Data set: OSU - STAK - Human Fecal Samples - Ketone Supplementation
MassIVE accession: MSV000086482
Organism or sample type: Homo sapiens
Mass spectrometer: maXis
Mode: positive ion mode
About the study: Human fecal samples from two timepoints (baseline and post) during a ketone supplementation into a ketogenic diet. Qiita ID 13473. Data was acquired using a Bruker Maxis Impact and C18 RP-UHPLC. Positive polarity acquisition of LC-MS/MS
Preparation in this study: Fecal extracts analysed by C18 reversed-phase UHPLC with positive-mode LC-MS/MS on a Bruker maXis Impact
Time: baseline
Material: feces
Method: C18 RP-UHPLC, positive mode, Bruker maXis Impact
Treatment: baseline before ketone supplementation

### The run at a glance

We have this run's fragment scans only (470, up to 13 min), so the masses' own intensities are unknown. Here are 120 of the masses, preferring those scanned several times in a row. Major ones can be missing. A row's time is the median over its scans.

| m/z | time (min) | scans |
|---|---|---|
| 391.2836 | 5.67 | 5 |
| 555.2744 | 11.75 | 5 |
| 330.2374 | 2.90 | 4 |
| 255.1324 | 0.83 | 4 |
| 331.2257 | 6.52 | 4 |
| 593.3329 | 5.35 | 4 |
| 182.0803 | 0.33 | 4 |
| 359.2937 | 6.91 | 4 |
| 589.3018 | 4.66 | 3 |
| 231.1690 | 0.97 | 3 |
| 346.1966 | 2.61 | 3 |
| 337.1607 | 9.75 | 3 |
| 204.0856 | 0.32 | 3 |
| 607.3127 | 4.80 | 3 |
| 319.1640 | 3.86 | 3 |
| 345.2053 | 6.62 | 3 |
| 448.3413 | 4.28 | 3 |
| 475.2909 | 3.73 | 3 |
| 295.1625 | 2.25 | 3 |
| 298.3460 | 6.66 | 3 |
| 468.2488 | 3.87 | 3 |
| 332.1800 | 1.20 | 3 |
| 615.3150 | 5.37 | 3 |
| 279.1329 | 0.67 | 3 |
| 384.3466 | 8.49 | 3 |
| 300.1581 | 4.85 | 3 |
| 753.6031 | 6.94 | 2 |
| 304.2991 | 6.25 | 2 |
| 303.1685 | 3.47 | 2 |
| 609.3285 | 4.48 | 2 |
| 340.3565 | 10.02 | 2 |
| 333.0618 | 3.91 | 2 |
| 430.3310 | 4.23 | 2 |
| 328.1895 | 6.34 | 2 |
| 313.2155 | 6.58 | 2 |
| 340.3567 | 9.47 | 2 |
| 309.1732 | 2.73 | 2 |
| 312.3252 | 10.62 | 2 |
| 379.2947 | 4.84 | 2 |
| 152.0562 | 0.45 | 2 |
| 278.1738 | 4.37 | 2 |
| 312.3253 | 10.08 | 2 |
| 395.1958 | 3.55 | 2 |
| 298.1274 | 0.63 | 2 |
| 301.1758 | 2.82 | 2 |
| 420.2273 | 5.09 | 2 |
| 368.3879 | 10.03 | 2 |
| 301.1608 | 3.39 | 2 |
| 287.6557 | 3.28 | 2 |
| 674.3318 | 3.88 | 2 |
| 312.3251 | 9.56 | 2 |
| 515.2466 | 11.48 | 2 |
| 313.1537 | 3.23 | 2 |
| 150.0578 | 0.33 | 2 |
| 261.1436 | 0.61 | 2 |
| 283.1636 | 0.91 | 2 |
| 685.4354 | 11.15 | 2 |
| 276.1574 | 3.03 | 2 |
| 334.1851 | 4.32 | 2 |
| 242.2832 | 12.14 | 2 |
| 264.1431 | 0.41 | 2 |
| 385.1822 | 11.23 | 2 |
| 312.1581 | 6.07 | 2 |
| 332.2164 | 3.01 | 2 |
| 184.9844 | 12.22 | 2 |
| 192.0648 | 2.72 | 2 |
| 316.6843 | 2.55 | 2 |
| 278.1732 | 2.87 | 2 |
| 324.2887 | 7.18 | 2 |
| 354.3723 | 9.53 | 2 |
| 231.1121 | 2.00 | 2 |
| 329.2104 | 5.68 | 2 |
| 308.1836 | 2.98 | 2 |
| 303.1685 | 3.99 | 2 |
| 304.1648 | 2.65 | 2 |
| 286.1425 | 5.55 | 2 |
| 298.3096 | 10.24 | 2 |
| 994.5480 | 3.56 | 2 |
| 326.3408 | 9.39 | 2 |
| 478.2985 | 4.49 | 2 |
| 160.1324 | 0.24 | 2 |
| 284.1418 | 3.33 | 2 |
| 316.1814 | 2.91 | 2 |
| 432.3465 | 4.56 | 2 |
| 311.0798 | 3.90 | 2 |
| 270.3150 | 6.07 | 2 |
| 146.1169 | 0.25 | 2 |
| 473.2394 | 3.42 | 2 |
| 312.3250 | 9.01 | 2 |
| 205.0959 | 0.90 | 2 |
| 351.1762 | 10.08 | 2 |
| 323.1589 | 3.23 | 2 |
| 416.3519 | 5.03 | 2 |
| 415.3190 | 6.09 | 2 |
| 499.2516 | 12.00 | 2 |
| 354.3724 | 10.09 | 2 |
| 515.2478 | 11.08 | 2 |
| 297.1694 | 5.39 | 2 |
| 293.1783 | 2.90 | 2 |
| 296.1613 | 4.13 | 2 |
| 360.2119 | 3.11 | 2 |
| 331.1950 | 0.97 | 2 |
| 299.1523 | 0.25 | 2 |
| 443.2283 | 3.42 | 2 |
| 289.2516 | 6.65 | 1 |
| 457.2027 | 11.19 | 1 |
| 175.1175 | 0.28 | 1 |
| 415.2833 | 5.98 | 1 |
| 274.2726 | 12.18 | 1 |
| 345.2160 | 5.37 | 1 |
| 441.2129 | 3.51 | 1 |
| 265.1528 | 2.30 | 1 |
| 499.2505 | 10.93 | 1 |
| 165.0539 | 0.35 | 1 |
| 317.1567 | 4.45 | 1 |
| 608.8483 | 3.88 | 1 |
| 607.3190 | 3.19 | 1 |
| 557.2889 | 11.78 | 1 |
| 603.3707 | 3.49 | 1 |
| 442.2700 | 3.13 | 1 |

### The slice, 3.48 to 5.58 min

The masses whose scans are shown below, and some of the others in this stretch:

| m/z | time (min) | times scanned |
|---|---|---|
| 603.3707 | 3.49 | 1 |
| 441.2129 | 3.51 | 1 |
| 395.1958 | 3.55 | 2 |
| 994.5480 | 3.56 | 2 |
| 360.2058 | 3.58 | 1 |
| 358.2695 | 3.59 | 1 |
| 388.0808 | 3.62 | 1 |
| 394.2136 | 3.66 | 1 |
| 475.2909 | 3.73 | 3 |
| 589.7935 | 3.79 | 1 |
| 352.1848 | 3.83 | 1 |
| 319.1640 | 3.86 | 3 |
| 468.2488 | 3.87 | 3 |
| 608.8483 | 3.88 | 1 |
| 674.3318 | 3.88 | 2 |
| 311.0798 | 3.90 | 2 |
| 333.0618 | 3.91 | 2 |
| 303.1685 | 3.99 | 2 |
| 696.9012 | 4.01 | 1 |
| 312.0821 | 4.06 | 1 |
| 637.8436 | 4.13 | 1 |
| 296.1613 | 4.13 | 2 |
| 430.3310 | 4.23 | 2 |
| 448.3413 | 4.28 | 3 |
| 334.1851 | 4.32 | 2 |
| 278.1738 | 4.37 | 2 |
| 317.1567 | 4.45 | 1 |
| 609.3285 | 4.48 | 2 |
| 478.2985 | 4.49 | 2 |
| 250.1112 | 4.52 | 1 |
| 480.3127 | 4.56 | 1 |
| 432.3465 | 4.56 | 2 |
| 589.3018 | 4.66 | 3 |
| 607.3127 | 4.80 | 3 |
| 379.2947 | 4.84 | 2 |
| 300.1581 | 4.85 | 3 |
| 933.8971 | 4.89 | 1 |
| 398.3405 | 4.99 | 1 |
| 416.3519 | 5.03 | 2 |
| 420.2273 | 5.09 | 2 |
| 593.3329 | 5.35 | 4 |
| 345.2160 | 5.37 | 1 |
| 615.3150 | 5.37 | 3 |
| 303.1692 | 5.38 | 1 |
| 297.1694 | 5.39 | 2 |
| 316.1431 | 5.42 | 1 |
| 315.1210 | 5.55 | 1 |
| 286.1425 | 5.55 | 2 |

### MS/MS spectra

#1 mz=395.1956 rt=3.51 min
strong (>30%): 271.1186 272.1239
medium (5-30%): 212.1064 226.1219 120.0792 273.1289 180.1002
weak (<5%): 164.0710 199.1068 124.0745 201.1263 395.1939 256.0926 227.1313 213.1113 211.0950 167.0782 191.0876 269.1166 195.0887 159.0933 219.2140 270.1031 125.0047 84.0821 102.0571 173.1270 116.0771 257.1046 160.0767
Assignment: Tentative composition C23H27N2O4+. This scan alone may not settle the call. Estimated probability 0.79.
Annotated peaks:
- m/z 395.1939 C23H27N2O4+ precursor
- m/z 271.1186 C16H17NO3+•
- m/z 226.1219 C15H16NO+
- m/z 212.1064 C14H14NO+
- m/z 199.1068 C9H15N2O3+
- m/z 164.0710 C9H10NO2+
- m/z 124.0745 C7H10NO+

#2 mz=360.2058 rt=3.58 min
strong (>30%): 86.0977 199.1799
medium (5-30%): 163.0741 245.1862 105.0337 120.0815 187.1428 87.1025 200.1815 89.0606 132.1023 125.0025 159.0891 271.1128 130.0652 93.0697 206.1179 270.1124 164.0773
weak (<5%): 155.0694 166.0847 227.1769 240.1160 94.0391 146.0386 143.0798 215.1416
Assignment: Low-mass fragments fit 132.1023 C6H14NO2+, 130.0652 C9H8N+, 93.0697 C7H9+.

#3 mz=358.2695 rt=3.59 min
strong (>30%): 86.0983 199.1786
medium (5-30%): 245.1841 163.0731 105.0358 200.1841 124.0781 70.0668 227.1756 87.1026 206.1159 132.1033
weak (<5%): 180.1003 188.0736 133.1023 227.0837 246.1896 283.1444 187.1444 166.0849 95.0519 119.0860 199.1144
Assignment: Ion formula C18H36N3O4+; adduct and structure open. This scan alone may not settle the call. Much of the strong signal is not assigned to this ion.

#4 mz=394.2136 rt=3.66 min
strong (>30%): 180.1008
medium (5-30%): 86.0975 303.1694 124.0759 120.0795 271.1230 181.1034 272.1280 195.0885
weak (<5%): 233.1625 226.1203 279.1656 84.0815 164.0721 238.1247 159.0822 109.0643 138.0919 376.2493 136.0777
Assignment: Low-mass fragments fit 124.0759 C7H10NO+. Ranked ion formulas (unconfirmed): C20H32N3O3S+, score 0.11.

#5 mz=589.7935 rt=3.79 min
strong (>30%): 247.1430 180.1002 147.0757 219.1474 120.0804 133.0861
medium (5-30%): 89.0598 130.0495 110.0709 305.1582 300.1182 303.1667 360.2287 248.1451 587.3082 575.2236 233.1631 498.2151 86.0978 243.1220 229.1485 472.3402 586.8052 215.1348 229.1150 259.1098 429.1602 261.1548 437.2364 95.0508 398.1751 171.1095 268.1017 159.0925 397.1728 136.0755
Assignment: Low-mass fragments fit 147.0757 C5H11N2O3+, 133.0861 C6H13O3+, 130.0495 C5H8NO3+, 120.0804 C8H10N+, 89.0598 C4H9O2+. Often a marker: 133.0861 (polyethylene glycol unit), 120.0804 (phenylalanine immonium), 89.0598 (polyethylene glycol unit); isomers are possible.

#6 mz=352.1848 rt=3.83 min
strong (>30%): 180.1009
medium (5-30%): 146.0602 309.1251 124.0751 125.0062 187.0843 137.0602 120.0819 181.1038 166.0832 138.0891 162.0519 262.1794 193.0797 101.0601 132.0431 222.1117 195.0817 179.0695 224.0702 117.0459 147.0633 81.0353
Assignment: Low-mass fragments fit 137.0602 C8H9O2+, 101.0601 C5H9O2+. Ranked ion formulas (unconfirmed): C17H26N3O5+, score 0.13.

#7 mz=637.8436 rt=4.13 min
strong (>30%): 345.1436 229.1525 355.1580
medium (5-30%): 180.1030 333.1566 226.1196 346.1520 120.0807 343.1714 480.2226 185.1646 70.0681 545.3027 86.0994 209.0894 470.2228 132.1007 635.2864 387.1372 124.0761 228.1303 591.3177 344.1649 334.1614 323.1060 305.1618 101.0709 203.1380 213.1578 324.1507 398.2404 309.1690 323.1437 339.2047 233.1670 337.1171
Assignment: Low-mass fragments fit 124.0761 C7H10NO+, 120.0807 C8H10N+, 101.0709 C4H9N2O+. Often a marker: 120.0807 (phenylalanine immonium); isomers are possible.

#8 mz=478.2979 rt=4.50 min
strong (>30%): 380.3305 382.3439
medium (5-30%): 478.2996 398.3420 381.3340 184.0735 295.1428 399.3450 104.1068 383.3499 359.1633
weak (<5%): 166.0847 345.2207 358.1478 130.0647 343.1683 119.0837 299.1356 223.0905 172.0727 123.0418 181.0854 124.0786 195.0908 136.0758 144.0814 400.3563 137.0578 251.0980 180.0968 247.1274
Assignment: Tentative composition C27H44NO4S+. Estimated probability 0.63. Class: Steroids and steroid derivatives.
Annotated peaks:
- m/z 478.2996 C27H44NO4S+ precursor
- m/z 398.3420 C27H44NO+
- m/z 382.3439 C27H44N+
- m/z 380.3305 C27H42N+
- m/z 345.2207 C25H29O+
- m/z 104.1068 C5H14NO+

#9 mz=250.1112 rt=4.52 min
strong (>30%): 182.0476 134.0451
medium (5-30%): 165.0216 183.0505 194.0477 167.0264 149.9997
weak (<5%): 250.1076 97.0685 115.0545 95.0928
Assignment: Ion C11H16N5S+, likely [M+H]+ of C11H15N5S; structure open. Much of the strong signal is not assigned to this ion.

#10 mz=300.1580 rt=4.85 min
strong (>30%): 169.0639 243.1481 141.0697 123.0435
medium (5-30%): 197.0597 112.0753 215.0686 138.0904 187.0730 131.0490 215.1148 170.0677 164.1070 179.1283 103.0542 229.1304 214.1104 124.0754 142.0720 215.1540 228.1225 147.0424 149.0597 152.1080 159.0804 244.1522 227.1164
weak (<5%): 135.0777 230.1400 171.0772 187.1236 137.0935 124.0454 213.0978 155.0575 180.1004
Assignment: Tentatively O=C(C=CC=CC=Cc1ccc(O)c(O)c1)N1CCCCC1 (C18H21NO3, [M+H]+). Estimated probability 0.60.
Ranked candidates for C18H21NO3 [M+H]+:
- O=C(C=CC=CC=Cc1ccc(O)c(O)c1)N1CCCCC1 (60%)
- something else (40%)
Annotated peaks:
- m/z 215.0686 C13H11O3+
- m/z 197.0597 C13H9O2+
- m/z 169.0639 C12H9O+
- m/z 164.1070 C10H14NO+
- m/z 159.0804 C11H11O+
- m/z 149.0597 C9H9O2+
- m/z 141.0697 C11H9+
- m/z 138.0904 C8H12NO+
- m/z 131.0490 C9H7O+
- m/z 124.0754 C7H10NO+
- m/z 123.0435 C7H7O2+
- m/z 112.0753 C6H10NO+
- m/z 103.0542 C8H7+

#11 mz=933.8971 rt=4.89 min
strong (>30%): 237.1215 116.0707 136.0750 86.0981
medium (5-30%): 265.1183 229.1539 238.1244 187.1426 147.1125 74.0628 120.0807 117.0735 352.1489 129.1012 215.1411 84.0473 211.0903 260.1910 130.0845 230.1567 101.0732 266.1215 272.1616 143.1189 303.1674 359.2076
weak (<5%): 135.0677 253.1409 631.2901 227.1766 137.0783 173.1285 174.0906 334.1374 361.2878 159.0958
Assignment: Low-mass fragments fit 120.0807 C8H10N+, 116.0707 C5H10NO2+.

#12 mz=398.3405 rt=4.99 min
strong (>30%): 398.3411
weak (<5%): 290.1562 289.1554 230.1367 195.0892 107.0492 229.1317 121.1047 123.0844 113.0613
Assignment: Ion formula C27H44NO+; adduct and structure open. This scan alone may not settle the call.

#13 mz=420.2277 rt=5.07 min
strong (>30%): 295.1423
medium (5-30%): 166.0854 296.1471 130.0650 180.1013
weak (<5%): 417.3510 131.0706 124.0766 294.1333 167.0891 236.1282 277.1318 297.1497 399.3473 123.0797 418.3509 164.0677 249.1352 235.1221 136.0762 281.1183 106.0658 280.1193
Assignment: Tentative composition C25H30N3O3+. Estimated probability 0.61.
Annotated peaks:
- m/z 295.1423 C18H19N2O2+
- m/z 180.1013 C10H14NO2+
- m/z 166.0854 C9H12NO2+
- m/z 130.0650 C9H8N+

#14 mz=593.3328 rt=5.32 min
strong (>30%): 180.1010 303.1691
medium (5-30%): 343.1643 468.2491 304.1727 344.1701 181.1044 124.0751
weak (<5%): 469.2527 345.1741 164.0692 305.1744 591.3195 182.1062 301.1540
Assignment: Tentatively Urobilinogen, CCC1=C(C)C(Cc2[nH]c(Cc3[nH]c(CC4NC(=O)C(C)=C4CC)c(C)c3CCC(=O)O)c(CCC(=O)O)c2C)NC1=O (C33H44N4O6, [M+H]+). Estimated probability 0.65.
Ranked candidates for C33H44N4O6 [M+H]+:
- Urobilinogen, CCC1=C(C)C(Cc2[nH]c(Cc3[nH]c(CC4NC(=O)C(C)=C4CC)c(C)c3CCC(=O)O)c(CCC(=O)O)c2C)NC1=O (65%)
- CCC1=C(C)C(Cc2[nH]c(Cc3[nH]c(CC4NC(=O)C(CC)=C4C)c(C)c3CCC(=O)O)c(CCC(=O)O)c2C)NC1=O (6%)
- something else (29%)
Annotated peaks:
- m/z 343.1643 C19H23N2O4+
- m/z 303.1691 C17H23N2O3+
- m/z 180.1010 C10H14NO2+
- m/z 124.0751 C7H10NO+

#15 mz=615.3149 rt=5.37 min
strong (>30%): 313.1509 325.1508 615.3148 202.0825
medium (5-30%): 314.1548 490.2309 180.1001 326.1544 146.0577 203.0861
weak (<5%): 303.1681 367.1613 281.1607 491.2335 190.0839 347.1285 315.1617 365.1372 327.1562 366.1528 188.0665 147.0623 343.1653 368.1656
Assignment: Elutes with scan 14, and together they fit one molecule, C33H44N4O6, as [M+H]+ there and [M+Na]+ here. [M+Na]+ of C33H44N4O6, probably Urobilinogen, CCC1=C(C)C(Cc2[nH]c(Cc3[nH]c(CC4NC(=O)C(C)=C4CC)c(C)c3CCC(=O)O)c(CCC(=O)O)c2C)NC1=O. Estimated probability 0.72. Class: Tetrapyrroles and derivatives.
Ranked candidates for C33H44N4O6 [M+Na]+:
- Urobilinogen, CCC1=C(C)C(Cc2[nH]c(Cc3[nH]c(CC4NC(=O)C(C)=C4CC)c(C)c3CCC(=O)O)c(CCC(=O)O)c2C)NC1=O (72%)
- CCC1=C(C)C(Cc2[nH]c(Cc3[nH]c(CC4NC(=O)C(CC)=C4C)c(C)c3CCC(=O)O)c(CCC(=O)O)c2C)NC1=O (8%)
- something else (20%)
Annotated peaks:
- m/z 615.3148 C33H44N4NaO6+ precursor
- m/z 146.0577 C7H9NNaO+

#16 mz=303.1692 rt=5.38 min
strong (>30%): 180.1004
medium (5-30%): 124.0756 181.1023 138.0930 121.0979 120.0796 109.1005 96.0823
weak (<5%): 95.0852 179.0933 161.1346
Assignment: Tentative composition C17H23N2O3+. Estimated probability 0.53.
Annotated peaks:
- m/z 180.1004 C10H14NO2+
- m/z 124.0756 C7H10NO+
- m/z 120.0796 C8H10N+
- m/z 109.1005 C8H13+

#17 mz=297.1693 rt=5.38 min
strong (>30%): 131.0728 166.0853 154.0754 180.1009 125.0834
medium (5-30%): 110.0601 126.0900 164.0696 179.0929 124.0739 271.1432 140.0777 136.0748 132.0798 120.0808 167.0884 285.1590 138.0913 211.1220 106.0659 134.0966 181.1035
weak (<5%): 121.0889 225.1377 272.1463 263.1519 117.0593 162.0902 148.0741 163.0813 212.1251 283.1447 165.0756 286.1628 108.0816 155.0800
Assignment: Low-mass fragments fit 138.0913 C8H12NO+, 134.0966 C9H12N+, 132.0798 C9H10N+, 120.0808 C8H10N+, 110.0601 C6H8NO+, 106.0659 C7H8N+.

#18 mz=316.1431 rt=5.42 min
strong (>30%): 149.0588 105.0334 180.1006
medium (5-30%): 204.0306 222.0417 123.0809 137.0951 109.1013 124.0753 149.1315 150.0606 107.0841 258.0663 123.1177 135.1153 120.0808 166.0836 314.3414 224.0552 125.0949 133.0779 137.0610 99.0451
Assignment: Low-mass fragments fit 149.1315 C11H17+, 123.0809 C8H11O+, 120.0808 C8H10N+, 109.1013 C8H13+.

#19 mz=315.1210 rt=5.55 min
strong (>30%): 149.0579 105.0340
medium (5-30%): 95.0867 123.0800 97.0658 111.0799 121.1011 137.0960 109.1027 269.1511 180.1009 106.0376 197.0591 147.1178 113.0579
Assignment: Tentatively Diethylene glycol dibenzoate, O=C(OCCOCCOC(=O)c1ccccc1)c1ccccc1 (C18H18O5, [M+H]+). Much of the strong signal is not assigned to this ion.

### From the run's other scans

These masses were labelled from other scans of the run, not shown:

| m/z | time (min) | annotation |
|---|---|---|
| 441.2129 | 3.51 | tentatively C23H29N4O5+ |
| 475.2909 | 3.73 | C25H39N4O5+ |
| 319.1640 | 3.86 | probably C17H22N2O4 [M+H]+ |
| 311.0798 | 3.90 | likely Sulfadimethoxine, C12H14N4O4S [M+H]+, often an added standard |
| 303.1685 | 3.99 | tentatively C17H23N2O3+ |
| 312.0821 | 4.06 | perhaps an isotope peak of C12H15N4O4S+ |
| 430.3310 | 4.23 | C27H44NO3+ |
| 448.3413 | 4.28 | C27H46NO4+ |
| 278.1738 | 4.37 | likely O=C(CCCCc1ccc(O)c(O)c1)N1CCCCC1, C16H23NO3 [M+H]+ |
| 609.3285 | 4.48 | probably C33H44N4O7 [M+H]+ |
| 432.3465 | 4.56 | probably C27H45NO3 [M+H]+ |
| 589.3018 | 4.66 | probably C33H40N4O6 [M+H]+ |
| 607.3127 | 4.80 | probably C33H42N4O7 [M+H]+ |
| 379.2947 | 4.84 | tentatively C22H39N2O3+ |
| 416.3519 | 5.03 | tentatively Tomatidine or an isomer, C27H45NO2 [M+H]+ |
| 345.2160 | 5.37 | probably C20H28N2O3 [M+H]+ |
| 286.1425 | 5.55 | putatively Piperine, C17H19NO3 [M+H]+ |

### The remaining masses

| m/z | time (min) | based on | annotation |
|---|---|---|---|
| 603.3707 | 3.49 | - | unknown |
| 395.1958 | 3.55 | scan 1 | tentatively C23H27N2O4+ |
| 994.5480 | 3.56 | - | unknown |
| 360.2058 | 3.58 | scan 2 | unknown |
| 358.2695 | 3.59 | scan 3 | probably C18H36N3O4+ (the spectrum may be mixed) |
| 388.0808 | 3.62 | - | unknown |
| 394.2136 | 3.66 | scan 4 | unknown |
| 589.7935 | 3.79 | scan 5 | unknown |
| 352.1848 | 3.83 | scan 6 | unknown |
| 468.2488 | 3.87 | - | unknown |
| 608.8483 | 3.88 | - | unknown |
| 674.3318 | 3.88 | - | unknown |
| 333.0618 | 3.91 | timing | probably [M+Na]+ of the molecule that gives 311.0798 (likely Sulfadimethoxine), often an added standard |
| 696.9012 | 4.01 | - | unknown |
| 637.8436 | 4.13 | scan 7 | unknown |
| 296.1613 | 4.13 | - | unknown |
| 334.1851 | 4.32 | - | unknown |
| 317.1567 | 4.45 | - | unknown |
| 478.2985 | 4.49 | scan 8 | tentatively C27H44NO4S+ |
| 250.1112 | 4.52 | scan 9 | probably C11H15N5S [M+H]+ (the spectrum may be mixed) |
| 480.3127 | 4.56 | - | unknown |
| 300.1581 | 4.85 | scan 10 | tentatively O=C(C=CC=CC=Cc1ccc(O)c(O)c1)N1CCCCC1, C18H21NO3 [M+H]+ |
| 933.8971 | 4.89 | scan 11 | unknown |
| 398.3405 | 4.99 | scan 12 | probably C27H44NO+ |
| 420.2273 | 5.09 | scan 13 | tentatively C25H30N3O3+ |
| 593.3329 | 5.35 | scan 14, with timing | probably [M+H]+ of the molecule that gives 615.3150 (likely Urobilinogen) |
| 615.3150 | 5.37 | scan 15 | likely Urobilinogen, C33H44N4O6 [M+Na]+ |
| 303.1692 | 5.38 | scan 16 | tentatively C17H23N2O3+ |
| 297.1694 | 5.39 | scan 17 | unknown |
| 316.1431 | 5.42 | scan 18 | unknown |
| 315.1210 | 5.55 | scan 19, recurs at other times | tentatively Diethylene glycol dibenzoate, C18H18O5 [M+H]+ (the spectrum may be mixed), usually a lab contaminant (perhaps background, or a peak's tail) |

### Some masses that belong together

- At 3.90 min, 2 masses probably come from one molecule, likely Sulfadimethoxine (C12H14N4O4S), often an added standard: 311.0798 [M+H]+ and 333.0618 [M+Na]+.
- At 5.37 min, 2 masses probably come from one molecule, likely Urobilinogen (C33H44N4O6): 615.3150 [M+Na]+ and 593.3329 [M+H]+.